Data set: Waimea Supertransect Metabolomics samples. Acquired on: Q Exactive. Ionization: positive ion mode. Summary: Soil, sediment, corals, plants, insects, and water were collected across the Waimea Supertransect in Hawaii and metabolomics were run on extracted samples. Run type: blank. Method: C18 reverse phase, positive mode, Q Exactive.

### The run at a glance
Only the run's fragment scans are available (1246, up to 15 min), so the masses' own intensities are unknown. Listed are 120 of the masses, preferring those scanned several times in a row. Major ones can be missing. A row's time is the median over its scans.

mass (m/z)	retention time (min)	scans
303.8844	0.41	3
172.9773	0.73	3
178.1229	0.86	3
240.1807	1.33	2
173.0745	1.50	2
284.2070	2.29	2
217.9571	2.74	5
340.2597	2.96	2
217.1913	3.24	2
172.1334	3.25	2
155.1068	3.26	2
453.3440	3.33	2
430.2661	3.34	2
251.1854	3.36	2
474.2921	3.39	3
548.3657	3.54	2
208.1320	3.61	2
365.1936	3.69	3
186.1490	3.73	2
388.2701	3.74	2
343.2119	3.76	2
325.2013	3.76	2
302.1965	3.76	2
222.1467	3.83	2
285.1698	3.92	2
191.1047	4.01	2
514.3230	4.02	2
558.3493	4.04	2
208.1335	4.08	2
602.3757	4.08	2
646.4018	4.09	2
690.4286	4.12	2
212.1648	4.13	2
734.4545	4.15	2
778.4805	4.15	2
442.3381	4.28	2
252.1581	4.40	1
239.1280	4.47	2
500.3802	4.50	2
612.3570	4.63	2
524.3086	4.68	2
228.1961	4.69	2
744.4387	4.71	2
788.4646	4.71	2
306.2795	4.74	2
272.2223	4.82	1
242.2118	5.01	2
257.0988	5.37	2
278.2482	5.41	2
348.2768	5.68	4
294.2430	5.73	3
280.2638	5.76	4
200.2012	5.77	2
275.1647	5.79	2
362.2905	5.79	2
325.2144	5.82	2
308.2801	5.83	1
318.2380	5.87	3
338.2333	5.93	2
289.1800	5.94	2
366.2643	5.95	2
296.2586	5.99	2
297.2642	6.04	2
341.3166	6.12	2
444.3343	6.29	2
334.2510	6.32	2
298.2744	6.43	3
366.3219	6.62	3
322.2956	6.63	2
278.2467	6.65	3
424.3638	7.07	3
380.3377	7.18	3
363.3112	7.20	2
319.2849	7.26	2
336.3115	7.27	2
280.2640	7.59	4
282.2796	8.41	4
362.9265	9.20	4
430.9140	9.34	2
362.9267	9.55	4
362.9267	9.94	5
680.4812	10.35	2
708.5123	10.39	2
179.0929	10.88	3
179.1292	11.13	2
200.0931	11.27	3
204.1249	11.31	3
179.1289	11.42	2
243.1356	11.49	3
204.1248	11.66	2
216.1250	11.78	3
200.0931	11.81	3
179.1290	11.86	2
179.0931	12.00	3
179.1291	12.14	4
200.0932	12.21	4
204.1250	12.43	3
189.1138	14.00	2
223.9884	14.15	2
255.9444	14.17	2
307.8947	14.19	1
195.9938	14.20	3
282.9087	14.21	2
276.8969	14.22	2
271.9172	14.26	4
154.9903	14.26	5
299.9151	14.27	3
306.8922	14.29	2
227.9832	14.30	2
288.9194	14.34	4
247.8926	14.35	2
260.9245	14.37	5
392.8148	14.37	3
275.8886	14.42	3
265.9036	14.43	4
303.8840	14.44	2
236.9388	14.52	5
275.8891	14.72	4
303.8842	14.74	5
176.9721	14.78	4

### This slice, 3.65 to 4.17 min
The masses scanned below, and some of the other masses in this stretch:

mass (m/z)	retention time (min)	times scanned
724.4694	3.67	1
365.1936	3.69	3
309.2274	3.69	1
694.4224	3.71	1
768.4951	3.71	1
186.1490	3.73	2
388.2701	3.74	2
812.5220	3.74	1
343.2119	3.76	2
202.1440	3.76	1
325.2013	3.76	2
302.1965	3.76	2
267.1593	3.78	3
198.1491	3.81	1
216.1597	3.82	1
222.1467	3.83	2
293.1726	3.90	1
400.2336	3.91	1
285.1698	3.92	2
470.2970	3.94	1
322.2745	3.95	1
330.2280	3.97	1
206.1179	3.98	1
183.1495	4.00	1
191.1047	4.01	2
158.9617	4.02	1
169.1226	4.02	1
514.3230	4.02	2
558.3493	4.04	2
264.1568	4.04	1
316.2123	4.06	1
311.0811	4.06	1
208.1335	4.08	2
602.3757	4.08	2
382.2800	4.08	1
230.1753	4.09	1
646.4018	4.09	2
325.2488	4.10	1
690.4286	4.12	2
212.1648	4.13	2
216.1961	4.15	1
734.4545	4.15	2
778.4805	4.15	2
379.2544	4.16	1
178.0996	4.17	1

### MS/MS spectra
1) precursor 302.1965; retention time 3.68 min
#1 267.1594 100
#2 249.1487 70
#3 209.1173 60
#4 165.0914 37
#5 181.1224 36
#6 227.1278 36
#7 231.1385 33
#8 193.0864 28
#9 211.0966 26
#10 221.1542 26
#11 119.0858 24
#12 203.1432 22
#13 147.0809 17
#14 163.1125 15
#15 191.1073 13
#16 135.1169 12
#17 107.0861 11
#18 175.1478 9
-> C15H28NO5+; most likely C15H24O5 as [M+NH4]+. No structure assigned.
Peak formulas, by exact mass:
107.0861: C8H11+
119.0858: C9H11+
135.1169: C10H15+
147.0809: C10H11O+
163.1125: C11H15O+
165.0914: C10H13O2+
181.1224: C11H17O2+
191.1073: C12H15O2+
203.1432: C14H19O+
209.1173: C12H17O3+
221.1542: C14H21O2+
227.1278: C12H19O4+ (C3H9NO lost)
231.1385: C15H19O2+
249.1487: C15H21O3+ (2 H2O + NH3 lost)
267.1594: C15H23O4+ (H2O + NH3 lost)

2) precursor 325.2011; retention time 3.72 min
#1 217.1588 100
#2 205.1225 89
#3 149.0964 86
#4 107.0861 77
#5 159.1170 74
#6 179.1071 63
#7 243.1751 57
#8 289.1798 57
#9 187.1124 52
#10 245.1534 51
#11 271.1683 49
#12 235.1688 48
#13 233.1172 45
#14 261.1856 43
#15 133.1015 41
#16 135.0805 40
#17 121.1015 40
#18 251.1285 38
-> Ion formula C18H29O5+; adduct and structure open.
Peak formulas, by exact mass:
107.0861: C8H11+
121.1015: C9H13+
133.1015: C10H13+
135.0805: C9H11O+
149.0964: C10H13O+
159.1170: C12H15+
179.1071: C11H15O2+
205.1225: C13H17O2+
217.1588: C15H21O+
243.1751: C17H23O+
251.1285: C14H19O4+ (C4H10O lost)
261.1856: C17H25O2+ (CH2O2 + H2O lost)

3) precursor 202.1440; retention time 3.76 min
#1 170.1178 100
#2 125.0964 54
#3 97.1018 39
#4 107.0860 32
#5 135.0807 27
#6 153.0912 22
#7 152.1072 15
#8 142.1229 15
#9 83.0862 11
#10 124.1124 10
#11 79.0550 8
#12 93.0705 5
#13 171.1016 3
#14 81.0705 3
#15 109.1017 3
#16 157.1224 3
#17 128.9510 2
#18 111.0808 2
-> C10H20NO3+; most likely C10H19NO3 as [M+H]+. No structure assigned.
Peak formulas, by exact mass:
79.0550: C6H7+
83.0862: C6H11+
93.0705: C7H9+
97.1018: C7H13+
107.0860: C8H11+
124.1124: C8H14N+ (C2H6O3 lost)
125.0964: C8H13O+ (C2H7NO2 lost)
135.0807: C9H11O+
142.1229: C8H16NO+ (C2H4O2 lost)
152.1072: C9H14NO+
153.0912: C9H13O2+
170.1178: C9H16NO2+ (CH4O lost)
Chance of each structure for C10H19NO3 [M+H]+:
0.42 methyl 9-amino-9-oxononanoate, COC(=O)CCCCCCCC(N)=O
0.03 10-amino-10-oxodecanoic acid, NC(=O)CCCCCCCCC(=O)O
0.03 8-amino-3,6-dimethyl-8-oxooctanoic acid, CC(CCC(C)CC(=O)O)CC(N)=O
0.52 something else

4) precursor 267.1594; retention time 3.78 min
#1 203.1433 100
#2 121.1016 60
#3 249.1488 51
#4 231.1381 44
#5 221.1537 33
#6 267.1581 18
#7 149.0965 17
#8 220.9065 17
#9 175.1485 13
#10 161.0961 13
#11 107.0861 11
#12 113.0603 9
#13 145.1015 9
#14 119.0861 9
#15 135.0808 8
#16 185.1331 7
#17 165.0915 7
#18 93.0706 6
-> Appears at about the same time as scan 1, and the two masses fit one molecule, C15H24O5, as [M+NH4]+ there and [M+H-H2O]+ here. That would make the ion C15H23O4+.
Peak formulas, by exact mass:
93.0706: C7H9+
107.0861: C8H11+
113.0603: C6H9O2+
119.0861: C9H11+
121.1016: C9H13+
135.0808: C9H11O+
145.1015: C11H13+
149.0965: C10H13O+
161.0961: C11H13O+
165.0915: C10H13O2+
175.1485: C13H19+ (C2H4O4 lost)
185.1331: C14H17+
203.1433: C14H19O+ (CH2O2 + H2O lost)
221.1537: C14H21O2+ (CH2O2 lost)
231.1381: C15H19O2+ (2 H2O lost)
249.1488: C15H21O3+ (H2O lost)
267.1581: C15H23O4+ (precursor)

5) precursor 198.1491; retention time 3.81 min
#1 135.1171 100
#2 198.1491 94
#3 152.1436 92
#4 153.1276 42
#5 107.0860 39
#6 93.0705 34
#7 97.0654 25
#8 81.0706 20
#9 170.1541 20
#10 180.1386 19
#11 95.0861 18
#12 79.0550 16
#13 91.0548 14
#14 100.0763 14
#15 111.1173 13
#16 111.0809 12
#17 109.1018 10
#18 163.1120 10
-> Ion formula C11H20NO2+; adduct and structure open.
Peak formulas, by exact mass:
79.0550: C6H7+
81.0706: C6H9+
91.0548: C7H7+
93.0705: C7H9+
95.0861: C7H11+
97.0654: C6H9O+
100.0763: C5H10NO+ (C6H10O lost)
107.0860: C8H11+ (C3H9NO2 lost)
109.1018: C8H13+ (C3H7NO2 lost)
111.0809: C7H11O+ (C4H9NO lost)
111.1173: C8H15+ (C3H5NO2 lost)
135.1171: C10H15+ (CH5NO2 lost)
152.1436: C10H18N+ (CH2O2 lost)
153.1276: C10H17O+ (CH3NO lost)
163.1120: C11H15O+ (H2O + NH3 lost)
170.1541: C10H20NO+ (CO lost)
180.1386: C11H18NO+ (H2O lost)
198.1491: C11H20NO2+ (precursor)

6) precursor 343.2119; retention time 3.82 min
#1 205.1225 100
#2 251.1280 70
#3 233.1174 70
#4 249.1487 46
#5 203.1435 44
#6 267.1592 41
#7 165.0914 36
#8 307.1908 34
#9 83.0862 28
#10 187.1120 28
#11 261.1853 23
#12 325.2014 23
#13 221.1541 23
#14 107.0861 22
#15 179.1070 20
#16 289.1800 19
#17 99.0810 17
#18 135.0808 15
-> Ion formula probably C18H31O6+.
Peak formulas, by exact mass:
83.0862: C6H11+
99.0810: C6H11O+
107.0861: C8H11+
135.0808: C9H11O+
165.0914: C10H13O2+
179.1070: C11H15O2+
187.1120: C13H15O+
221.1541: C14H21O2+
249.1487: C15H21O3+
261.1853: C17H25O2+
267.1592: C15H23O4+ (C3H8O2 lost)
289.1800: C18H25O3+ (3 H2O lost)
307.1908: C18H27O4+ (2 H2O lost)
325.2014: C18H29O5+ (H2O lost)

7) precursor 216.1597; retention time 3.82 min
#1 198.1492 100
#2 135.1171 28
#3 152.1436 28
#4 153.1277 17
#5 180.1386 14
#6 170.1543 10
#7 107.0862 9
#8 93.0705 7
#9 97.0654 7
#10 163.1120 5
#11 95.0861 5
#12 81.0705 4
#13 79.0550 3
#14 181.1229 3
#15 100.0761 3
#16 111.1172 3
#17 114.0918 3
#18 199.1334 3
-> C11H22NO3+; most likely C11H21NO3 as [M+H]+. No structure assigned.
Peak formulas, by exact mass:
81.0705: C6H9+
93.0705: C7H9+
95.0861: C7H11+
97.0654: C6H9O+
107.0862: C8H11+
135.1171: C10H15+
152.1436: C10H18N+ (CH2O2 + H2O lost)
153.1277: C10H17O+ (CH5NO2 lost)
163.1120: C11H15O+ (2 H2O + NH3 lost)
170.1543: C10H20NO+ (CH2O2 lost)
180.1386: C11H18NO+ (2 H2O lost)
198.1492: C11H20NO2+ (H2O lost)
Chance of each structure for C11H21NO3 [M+H]+:
0.19 11-amino-11-oxoundecanoic acid, NC(=O)CCCCCCCCCC(=O)O (in silico)
0.03 11-amino-2-oxoundecanoic acid, NCCCCCCCCCC(=O)C(=O)O
0.78 something else

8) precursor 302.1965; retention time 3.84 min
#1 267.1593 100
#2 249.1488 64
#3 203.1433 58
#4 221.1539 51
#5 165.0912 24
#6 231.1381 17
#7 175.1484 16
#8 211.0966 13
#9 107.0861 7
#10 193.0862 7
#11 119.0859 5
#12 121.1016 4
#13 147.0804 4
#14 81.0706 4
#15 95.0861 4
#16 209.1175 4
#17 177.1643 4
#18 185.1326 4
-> Ion formula C15H28NO5+; adduct and structure open.
Peak formulas, by exact mass:
107.0861: C8H11+
119.0859: C9H11+
121.1016: C9H13+
165.0912: C10H13O2+
175.1484: C13H19+
203.1433: C14H19O+
221.1539: C14H21O2+
231.1381: C15H19O2+
249.1488: C15H21O3+ (2 H2O + NH3 lost)
267.1593: C15H23O4+ (H2O + NH3 lost)

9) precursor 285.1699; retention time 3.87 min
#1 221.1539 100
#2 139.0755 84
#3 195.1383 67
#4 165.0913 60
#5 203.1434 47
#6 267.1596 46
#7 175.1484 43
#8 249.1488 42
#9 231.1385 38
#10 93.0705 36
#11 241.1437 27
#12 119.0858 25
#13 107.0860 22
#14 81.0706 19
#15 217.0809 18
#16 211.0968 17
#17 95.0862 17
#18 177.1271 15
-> C15H25O5+; most likely C15H24O5 as [M+H]+. No structure assigned.
Peak formulas, by exact mass:
81.0706: C6H9+
93.0705: C7H9+
95.0862: C7H11+
107.0860: C8H11+
119.0858: C9H11+
139.0755: C8H11O2+
165.0913: C10H13O2+
175.1484: C13H19+
195.1383: C12H19O2+ (C3H6O3 lost)
203.1434: C14H19O+
211.0968: C11H15O4+ (C4H10O lost)
221.1539: C14H21O2+ (CH2O2 + H2O lost)
231.1385: C15H19O2+ (3 H2O lost)
241.1437: C13H21O4+ (C2H4O lost)
249.1488: C15H21O3+ (2 H2O lost)
267.1596: C15H23O4+ (H2O lost)

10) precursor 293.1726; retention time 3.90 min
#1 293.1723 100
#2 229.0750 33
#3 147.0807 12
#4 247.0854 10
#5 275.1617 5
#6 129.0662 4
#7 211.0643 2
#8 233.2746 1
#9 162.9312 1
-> Ion formula C15H26NaO4+; adduct and structure open. This ion alone may not settle the call.

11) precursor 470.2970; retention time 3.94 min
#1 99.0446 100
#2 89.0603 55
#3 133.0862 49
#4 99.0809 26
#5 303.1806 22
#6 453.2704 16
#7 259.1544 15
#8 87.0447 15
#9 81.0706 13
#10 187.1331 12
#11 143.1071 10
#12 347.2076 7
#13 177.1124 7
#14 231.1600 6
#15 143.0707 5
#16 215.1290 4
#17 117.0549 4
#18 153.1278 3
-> C21H44NO10+; most likely C21H40O10 as [M+NH4]+. No structure assigned.
Peak formulas, by exact mass:
81.0706: C6H9+
87.0447: C4H7O2+
89.0603: C4H9O2+
99.0446: C5H7O2+
99.0809: C6H11O+
133.0862: C6H13O3+
143.0707: C7H11O3+
143.1071: C8H15O2+
177.1124: C8H17O4+
187.1331: C10H19O3+
215.1290: C11H19O4+
231.1600: C12H23O4+
453.2704: C21H41O10+ (NH3 lost)

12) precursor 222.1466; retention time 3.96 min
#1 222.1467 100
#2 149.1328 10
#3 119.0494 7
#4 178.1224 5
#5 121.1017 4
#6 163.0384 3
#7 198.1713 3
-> Ion formula probably C11H21NNaO2+. This ion alone may not settle the call.

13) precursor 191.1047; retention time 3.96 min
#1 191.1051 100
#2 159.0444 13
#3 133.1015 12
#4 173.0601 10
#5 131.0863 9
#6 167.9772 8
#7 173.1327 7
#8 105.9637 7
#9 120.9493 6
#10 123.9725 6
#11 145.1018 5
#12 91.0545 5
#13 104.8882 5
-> Ion formula probably C10H16NaO2+. A better scan would help confirm this.

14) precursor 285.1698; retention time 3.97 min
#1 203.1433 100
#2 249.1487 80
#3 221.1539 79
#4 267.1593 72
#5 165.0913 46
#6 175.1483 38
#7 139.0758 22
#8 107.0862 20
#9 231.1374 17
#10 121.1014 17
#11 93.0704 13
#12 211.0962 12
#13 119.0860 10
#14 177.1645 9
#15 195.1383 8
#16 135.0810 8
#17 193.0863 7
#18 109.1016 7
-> Ion formula C15H25O5+; adduct and structure open.
Peak formulas, by exact mass:
93.0704: C7H9+
107.0862: C8H11+
109.1016: C8H13+
119.0860: C9H11+
121.1014: C9H13+
135.0810: C9H11O+
139.0758: C8H11O2+
165.0913: C10H13O2+
175.1483: C13H19+
177.1645: C13H21+
195.1383: C12H19O2+ (C3H6O3 lost)
203.1433: C14H19O+
221.1539: C14H21O2+ (CH2O2 + H2O lost)
249.1487: C15H21O3+ (2 H2O lost)
267.1593: C15H23O4+ (H2O lost)

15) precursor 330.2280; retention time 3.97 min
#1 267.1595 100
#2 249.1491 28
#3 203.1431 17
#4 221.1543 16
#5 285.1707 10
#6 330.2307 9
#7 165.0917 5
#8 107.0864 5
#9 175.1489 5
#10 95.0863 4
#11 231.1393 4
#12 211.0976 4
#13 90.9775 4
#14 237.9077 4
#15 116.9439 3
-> Tentatively Arteether, CCOC1OC2OC3(C)CCC4C(C)CCC(C1C)C24OO3 (C17H28O5, [M+NH4]+).
Peak formulas, by exact mass:
95.0863: C7H11+
107.0864: C8H11+
165.0917: C10H13O2+
175.1489: C13H19+
203.1431: C14H19O+
221.1543: C14H21O2+
231.1393: C15H19O2+
249.1491: C15H21O3+
267.1595: C15H23O4+
285.1707: C15H25O5+ (C2H7N lost)
330.2307: C17H32NO5+ (precursor)
Chance of each structure for C17H28O5 [M+NH4]+:
0.64 Arteether, CCOC1OC2OC3(C)CCC4C(C)CCC(C1C)C24OO3
0.05 ethyl 4,5-dioxo-2,3-dipentyloxolane-2-carboxylate, CCCCCC1C(=O)C(=O)OC1(CCCCC)C(=O)OCC
0.04 CCOC1CC2C(C)CCC3C(C)COC4OC1(C)OOC432
0.27 something else

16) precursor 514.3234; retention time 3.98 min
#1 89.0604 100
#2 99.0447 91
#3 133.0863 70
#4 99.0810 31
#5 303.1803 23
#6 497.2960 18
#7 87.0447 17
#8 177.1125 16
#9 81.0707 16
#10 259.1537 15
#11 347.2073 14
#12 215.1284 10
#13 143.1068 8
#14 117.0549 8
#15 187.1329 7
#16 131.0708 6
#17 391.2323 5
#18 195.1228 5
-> C23H48NO11+; most likely C23H44O11 as [M+NH4]+. No structure assigned.
Peak formulas, by exact mass:
81.0707: C6H9+
87.0447: C4H7O2+
89.0604: C4H9O2+
99.0447: C5H7O2+
99.0810: C6H11O+
117.0549: C5H9O3+
131.0708: C6H11O3+
133.0863: C6H13O3+
143.1068: C8H15O2+
177.1125: C8H17O4+
187.1329: C10H19O3+
195.1228: C8H19O5+
215.1284: C11H19O4+
497.2960: C23H45O11+ (NH3 lost)

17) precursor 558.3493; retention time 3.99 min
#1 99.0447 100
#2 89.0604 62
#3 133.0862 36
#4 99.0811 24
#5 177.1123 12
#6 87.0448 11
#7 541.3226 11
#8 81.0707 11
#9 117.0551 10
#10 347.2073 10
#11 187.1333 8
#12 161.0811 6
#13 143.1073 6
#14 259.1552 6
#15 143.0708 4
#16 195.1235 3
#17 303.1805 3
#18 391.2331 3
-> C25H52NO12+; most likely C25H48O12 as [M+NH4]+. No structure assigned.
Peak formulas, by exact mass:
81.0707: C6H9+
87.0448: C4H7O2+
89.0604: C4H9O2+
99.0447: C5H7O2+
99.0811: C6H11O+
117.0551: C5H9O3+
133.0862: C6H13O3+
143.1073: C8H15O2+
161.0811: C7H13O4+
177.1123: C8H17O4+
187.1333: C10H19O3+
259.1552: C13H23O5+
541.3226: C25H49O12+ (NH3 lost)

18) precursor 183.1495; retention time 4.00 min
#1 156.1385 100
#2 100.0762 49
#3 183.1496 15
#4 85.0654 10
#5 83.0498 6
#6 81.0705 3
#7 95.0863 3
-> Ion formula C10H19N2O+; adduct and structure open.
Peak formulas, by exact mass:
83.0498: C5H7O+
85.0654: C5H9O+ (C5H10N2 lost)
100.0762: C5H10NO+ (C5H9N lost)
156.1385: C9H18NO+ (HCN lost)
183.1496: C10H19N2O+ (precursor)

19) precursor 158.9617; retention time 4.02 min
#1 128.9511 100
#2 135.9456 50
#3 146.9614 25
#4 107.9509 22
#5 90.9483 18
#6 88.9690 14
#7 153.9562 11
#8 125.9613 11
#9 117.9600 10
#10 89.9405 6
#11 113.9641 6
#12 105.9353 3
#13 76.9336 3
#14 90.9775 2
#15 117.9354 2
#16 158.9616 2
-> Likely salt cluster ion.

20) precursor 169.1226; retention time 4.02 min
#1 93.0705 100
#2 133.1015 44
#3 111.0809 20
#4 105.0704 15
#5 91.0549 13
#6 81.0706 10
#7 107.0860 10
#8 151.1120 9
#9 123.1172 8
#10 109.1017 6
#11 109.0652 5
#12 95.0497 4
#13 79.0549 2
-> C10H17O2+; most likely C10H16O2 as [M+H]+. No structure assigned.
Peak formulas, by exact mass:
81.0706: C6H9+ (C4H8O2 lost)
91.0549: C7H7+
93.0705: C7H9+ (C3H8O2 lost)
105.0704: C8H9+
107.0860: C8H11+ (C2H6O2 lost)
109.0652: C7H9O+ (C3H8O lost)
109.1017: C8H13+ (C2H4O2 lost)
111.0809: C7H11O+ (C3H6O lost)
123.1172: C9H15+ (CH2O2 lost)
133.1015: C10H13+ (2 H2O lost)
151.1120: C10H15O+ (H2O lost)

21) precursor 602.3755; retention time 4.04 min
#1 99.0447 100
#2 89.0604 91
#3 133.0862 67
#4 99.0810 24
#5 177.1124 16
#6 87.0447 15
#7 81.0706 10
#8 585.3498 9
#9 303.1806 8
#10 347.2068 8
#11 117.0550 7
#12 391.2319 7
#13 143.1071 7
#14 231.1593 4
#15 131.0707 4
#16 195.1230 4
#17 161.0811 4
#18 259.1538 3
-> C27H56NO13+; most likely C27H52O13 as [M+NH4]+. No structure assigned.
Peak formulas, by exact mass:
81.0706: C6H9+
87.0447: C4H7O2+
89.0604: C4H9O2+
99.0447: C5H7O2+
99.0810: C6H11O+
117.0550: C5H9O3+
131.0707: C6H11O3+
133.0862: C6H13O3+
143.1071: C8H15O2+
177.1124: C8H17O4+
195.1230: C8H19O5+
231.1593: C12H23O4+
303.1806: C15H27O6+
585.3498: C27H53O13+ (NH3 lost)

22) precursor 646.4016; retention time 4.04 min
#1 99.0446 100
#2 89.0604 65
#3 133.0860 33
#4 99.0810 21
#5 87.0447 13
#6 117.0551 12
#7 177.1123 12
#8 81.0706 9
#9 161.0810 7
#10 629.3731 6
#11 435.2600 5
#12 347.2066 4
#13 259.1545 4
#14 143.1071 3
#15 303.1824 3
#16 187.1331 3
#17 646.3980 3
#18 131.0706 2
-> C29H60NO14+; most likely C29H56O14 as [M+NH4]+. No structure assigned.
Peak formulas, by exact mass:
81.0706: C6H9+
87.0447: C4H7O2+
89.0604: C4H9O2+
99.0446: C5H7O2+
99.0810: C6H11O+
117.0551: C5H9O3+
133.0860: C6H13O3+
161.0810: C7H13O4+
177.1123: C8H17O4+
347.2066: C17H31O7+
646.3980: C29H60NO14+ (precursor)
Chance of each structure for C29H56O14 [M+NH4]+:
0.21 C#CCOCCOCCOCCOCCOCCOCCOCCOCCOCCOCCOCCOCCOCCO
0.79 something else

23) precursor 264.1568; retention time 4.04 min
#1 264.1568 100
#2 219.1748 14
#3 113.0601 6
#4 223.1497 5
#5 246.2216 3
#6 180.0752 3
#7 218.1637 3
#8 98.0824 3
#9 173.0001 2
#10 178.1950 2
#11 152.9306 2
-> Ion formula C13H23NNaO3+; adduct and structure open. This ion alone may not settle the call.

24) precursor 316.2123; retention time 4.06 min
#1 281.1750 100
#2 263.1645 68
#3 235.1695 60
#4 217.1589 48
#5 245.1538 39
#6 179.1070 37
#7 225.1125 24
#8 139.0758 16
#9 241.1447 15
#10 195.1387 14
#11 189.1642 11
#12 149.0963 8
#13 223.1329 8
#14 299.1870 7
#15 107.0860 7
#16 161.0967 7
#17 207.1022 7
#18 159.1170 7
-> C16H30NO5+; most likely C16H26O5 as [M+NH4]+. No structure assigned.
Peak formulas, by exact mass:
107.0860: C8H11+
139.0758: C8H11O2+
149.0963: C10H13O+
159.1170: C12H15+
161.0967: C11H13O+
189.1642: C14H21+
195.1387: C12H19O2+
217.1589: C15H21O+
223.1329: C13H19O3+
235.1695: C15H23O2+
241.1447: C13H21O4+ (C3H9NO lost)
245.1538: C16H21O2+
263.1645: C16H23O3+ (2 H2O + NH3 lost)
281.1750: C16H25O4+ (H2O + NH3 lost)
299.1870: C16H27O5+ (NH3 lost)

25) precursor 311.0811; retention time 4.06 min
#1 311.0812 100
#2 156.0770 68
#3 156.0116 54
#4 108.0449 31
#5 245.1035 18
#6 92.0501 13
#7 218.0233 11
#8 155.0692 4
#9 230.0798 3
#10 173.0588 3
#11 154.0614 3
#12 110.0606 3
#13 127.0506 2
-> Level 2: Sulfadimethoxine | C12H14N4O4S | [M+H]+ | COc1cc(NS(=O)(=O)c2ccc(N)cc2)nc(OC)n1.
Peak formulas, by exact mass:
92.0501: C6H6N+
108.0449: C6H6NO+
110.0606: C6H8NO+
127.0506: C5H7N2O2+
154.0614: C6H8N3O2+
156.0116: C6H6NO2S+
156.0770: C6H10N3O2+
218.0233: C6H8N3O4S+ (C6H7N lost)
245.1035: C12H13N4O2+ (H2O2S lost)
311.0812: C12H15N4O4S+ (precursor)

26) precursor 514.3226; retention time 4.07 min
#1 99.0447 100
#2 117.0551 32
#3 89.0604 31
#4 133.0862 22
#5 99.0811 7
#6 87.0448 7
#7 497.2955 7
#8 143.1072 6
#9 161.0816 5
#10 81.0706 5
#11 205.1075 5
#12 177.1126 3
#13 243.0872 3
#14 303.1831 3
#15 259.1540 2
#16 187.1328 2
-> C23H48NO11+; most likely C23H44O11 as [M+NH4]+. No structure assigned.
Peak formulas, by exact mass:
81.0706: C6H9+
87.0448: C4H7O2+
89.0604: C4H9O2+
99.0447: C5H7O2+
99.0811: C6H11O+
117.0551: C5H9O3+
133.0862: C6H13O3+
143.1072: C8H15O2+
161.0816: C7H13O4+
205.1075: C9H17O5+

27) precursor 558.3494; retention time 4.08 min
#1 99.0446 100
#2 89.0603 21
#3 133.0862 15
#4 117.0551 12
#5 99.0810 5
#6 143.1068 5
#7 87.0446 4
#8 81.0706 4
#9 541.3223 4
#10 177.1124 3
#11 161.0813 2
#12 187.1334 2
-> C25H52NO12+; most likely C25H48O12 as [M+NH4]+. No structure assigned.
Peak formulas, by exact mass:
87.0446: C4H7O2+
89.0603: C4H9O2+
99.0446: C5H7O2+
99.0810: C6H11O+
117.0551: C5H9O3+
133.0862: C6H13O3+
143.1068: C8H15O2+

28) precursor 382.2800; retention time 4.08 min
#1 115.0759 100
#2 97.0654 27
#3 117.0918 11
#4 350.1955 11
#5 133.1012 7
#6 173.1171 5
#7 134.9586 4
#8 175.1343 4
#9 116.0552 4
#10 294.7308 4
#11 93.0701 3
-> C18H40NO7+; most likely C18H36O7 as [M+NH4]+. No structure assigned.
Peak formulas, by exact mass:
97.0654: C6H9O+
115.0759: C6H11O2+
117.0918: C6H13O2+
133.1012: C10H13+
173.1171: C9H17O3+
Chance of each structure for C18H36O7 [M+NH4]+:
0.07 CC(O)COC(C)COC(C)COC(C)COC(C)COCC1CO1 (in silico)
0.04 CC(O)COC(C)COCC(C)OCC(C)OCC1COC(C)(C)O1
0.03 CC(=O)COCC(C)OCC(C)OCC(C)OCC(C)OCC(C)O (in silico)
0.86 something else

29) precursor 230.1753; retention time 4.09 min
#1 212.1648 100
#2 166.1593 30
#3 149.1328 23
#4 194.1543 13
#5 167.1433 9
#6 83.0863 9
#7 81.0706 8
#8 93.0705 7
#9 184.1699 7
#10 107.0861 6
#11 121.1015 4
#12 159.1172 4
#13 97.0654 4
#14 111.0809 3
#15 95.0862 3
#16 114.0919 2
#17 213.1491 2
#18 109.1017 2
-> C12H24NO3+; most likely C12H23NO3 as [M+H]+. No structure assigned. Likely class: Fatty Acyls.
Peak formulas, by exact mass:
81.0706: C6H9+
83.0863: C6H11+
93.0705: C7H9+
107.0861: C8H11+
121.1015: C9H13+
149.1328: C11H17+
159.1172: C12H15+
166.1593: C11H20N+ (CH2O2 + H2O lost)
167.1433: C11H19O+ (CH5NO2 lost)
184.1699: C11H22NO+ (CH2O2 lost)
194.1543: C12H20NO+ (2 H2O lost)
212.1648: C12H22NO2+ (H2O lost)
Chance of each structure for C12H23NO3 [M+H]+:
0.21 12-amino-12-oxododecanoic acid, NC(=O)CCCCCCCCCCC(=O)O (in silico)
0.79 something else

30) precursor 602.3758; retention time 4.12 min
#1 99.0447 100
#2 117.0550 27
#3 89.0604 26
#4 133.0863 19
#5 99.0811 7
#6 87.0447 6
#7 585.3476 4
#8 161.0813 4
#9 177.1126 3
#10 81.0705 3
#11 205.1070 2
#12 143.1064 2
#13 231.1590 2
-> C27H56NO13+; most likely C27H52O13 as [M+NH4]+. No structure assigned.
Peak formulas, by exact mass:
87.0447: C4H7O2+
89.0604: C4H9O2+
99.0447: C5H7O2+
99.0811: C6H11O+
117.0550: C5H9O3+
133.0863: C6H13O3+

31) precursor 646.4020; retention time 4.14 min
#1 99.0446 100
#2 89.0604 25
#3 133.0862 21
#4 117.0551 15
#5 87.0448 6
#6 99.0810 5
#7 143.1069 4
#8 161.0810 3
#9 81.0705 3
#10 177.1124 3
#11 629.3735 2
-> C29H60NO14+; most likely C29H56O14 as [M+NH4]+. No structure assigned. Likely class: Carboxylic acids and derivatives.
Peak formulas, by exact mass:
87.0448: C4H7O2+
89.0604: C4H9O2+
99.0446: C5H7O2+
99.0810: C6H11O+
117.0551: C5H9O3+
133.0862: C6H13O3+
Chance of each structure for C29H56O14 [M+NH4]+:
0.21 C#CCOCCOCCOCCOCCOCCOCCOCCOCCOCCOCCOCCOCCOCCO
0.79 something else

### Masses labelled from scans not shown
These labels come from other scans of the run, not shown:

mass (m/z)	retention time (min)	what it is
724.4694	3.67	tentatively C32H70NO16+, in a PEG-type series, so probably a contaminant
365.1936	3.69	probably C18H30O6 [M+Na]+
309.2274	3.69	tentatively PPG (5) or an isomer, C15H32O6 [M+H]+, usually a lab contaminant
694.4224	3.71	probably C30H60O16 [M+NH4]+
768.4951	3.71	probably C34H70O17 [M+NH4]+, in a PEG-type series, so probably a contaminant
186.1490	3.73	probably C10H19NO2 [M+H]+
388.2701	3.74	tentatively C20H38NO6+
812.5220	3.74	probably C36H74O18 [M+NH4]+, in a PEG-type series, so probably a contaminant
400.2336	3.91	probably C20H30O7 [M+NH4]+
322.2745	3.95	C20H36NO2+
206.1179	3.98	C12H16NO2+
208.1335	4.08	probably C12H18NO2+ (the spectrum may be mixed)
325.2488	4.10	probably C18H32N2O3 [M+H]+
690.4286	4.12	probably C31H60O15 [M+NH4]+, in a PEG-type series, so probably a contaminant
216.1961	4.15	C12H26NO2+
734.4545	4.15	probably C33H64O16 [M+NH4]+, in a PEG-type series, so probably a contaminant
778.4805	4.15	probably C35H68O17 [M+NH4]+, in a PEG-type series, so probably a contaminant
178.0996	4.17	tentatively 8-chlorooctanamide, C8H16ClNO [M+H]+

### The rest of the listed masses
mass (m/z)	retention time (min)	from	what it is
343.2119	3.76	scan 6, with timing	probably [M+H]+ of the molecule that gives 365.1936 (C18H30O6)
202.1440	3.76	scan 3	probably C10H19NO3 [M+H]+
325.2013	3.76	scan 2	C18H29O5+
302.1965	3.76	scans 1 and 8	probably C15H24O5 [M+NH4]+
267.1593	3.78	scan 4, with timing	probably [M+H-H2O]+ of the molecule that gives 302.1965 (C15H24O5)
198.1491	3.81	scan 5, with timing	probably [M+H-H2O]+ of the molecule that gives 216.1597 (C11H21NO3)
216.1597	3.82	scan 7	probably C11H21NO3 [M+H]+
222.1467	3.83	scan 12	tentatively C11H21NNaO2+
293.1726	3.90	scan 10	probably C15H26NaO4+
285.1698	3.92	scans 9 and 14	probably C15H24O5 [M+H]+
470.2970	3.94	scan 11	probably C21H40O10 [M+NH4]+, in a PEG-type series, so probably a contaminant
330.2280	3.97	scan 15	tentatively Arteether, C17H28O5 [M+NH4]+
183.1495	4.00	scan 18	C10H19N2O+
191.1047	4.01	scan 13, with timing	probably [M+Na]+ of the molecule that gives 169.1226 (C10H16O2)
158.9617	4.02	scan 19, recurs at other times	probably a salt cluster ion (perhaps background, or a peak's tail)
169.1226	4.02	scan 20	probably C10H16O2 [M+H]+
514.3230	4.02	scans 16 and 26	probably C23H44O11 [M+NH4]+, in a PEG-type series, so probably a contaminant
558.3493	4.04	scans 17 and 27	probably C25H48O12 [M+NH4]+, in a PEG-type series, so probably a contaminant
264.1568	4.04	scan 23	probably C13H23NNaO3+
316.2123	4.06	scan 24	probably C16H26O5 [M+NH4]+
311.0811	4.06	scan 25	putatively Sulfadimethoxine, C12H14N4O4S [M+H]+, often an added standard
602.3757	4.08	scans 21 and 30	probably C27H52O13 [M+NH4]+, in a PEG-type series, so probably a contaminant
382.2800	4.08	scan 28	probably C18H36O7 [M+NH4]+
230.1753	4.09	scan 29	probably C12H23NO3 [M+H]+
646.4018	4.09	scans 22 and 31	probably C29H56O14 [M+NH4]+, in a PEG-type series, so probably a contaminant
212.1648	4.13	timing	probably [M+H-H2O]+ of the molecule that gives 230.1753 (C12H23NO3)
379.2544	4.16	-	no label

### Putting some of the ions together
- At 3.69 min, 2 masses probably come from one molecule, C18H30O6: 365.1936 [M+Na]+ and 343.2119 [M+H]+.
- At 3.76 min, 2 masses probably come from one molecule, C15H24O5: 302.1965 [M+NH4]+ and 267.1593 [M+H-H2O]+.
- At 3.82 min, 2 masses probably come from one molecule, C11H21NO3: 216.1597 [M+H]+ and 198.1491 [M+H-H2O]+.
- At 4.02 min, 2 masses probably come from one molecule, C10H16O2: 169.1226 [M+H]+ and 191.1047 [M+Na]+.
- At 4.09 min, 2 masses probably come from one molecule, C12H23NO3: 230.1753 [M+H]+ and 212.1648 [M+H-H2O]+.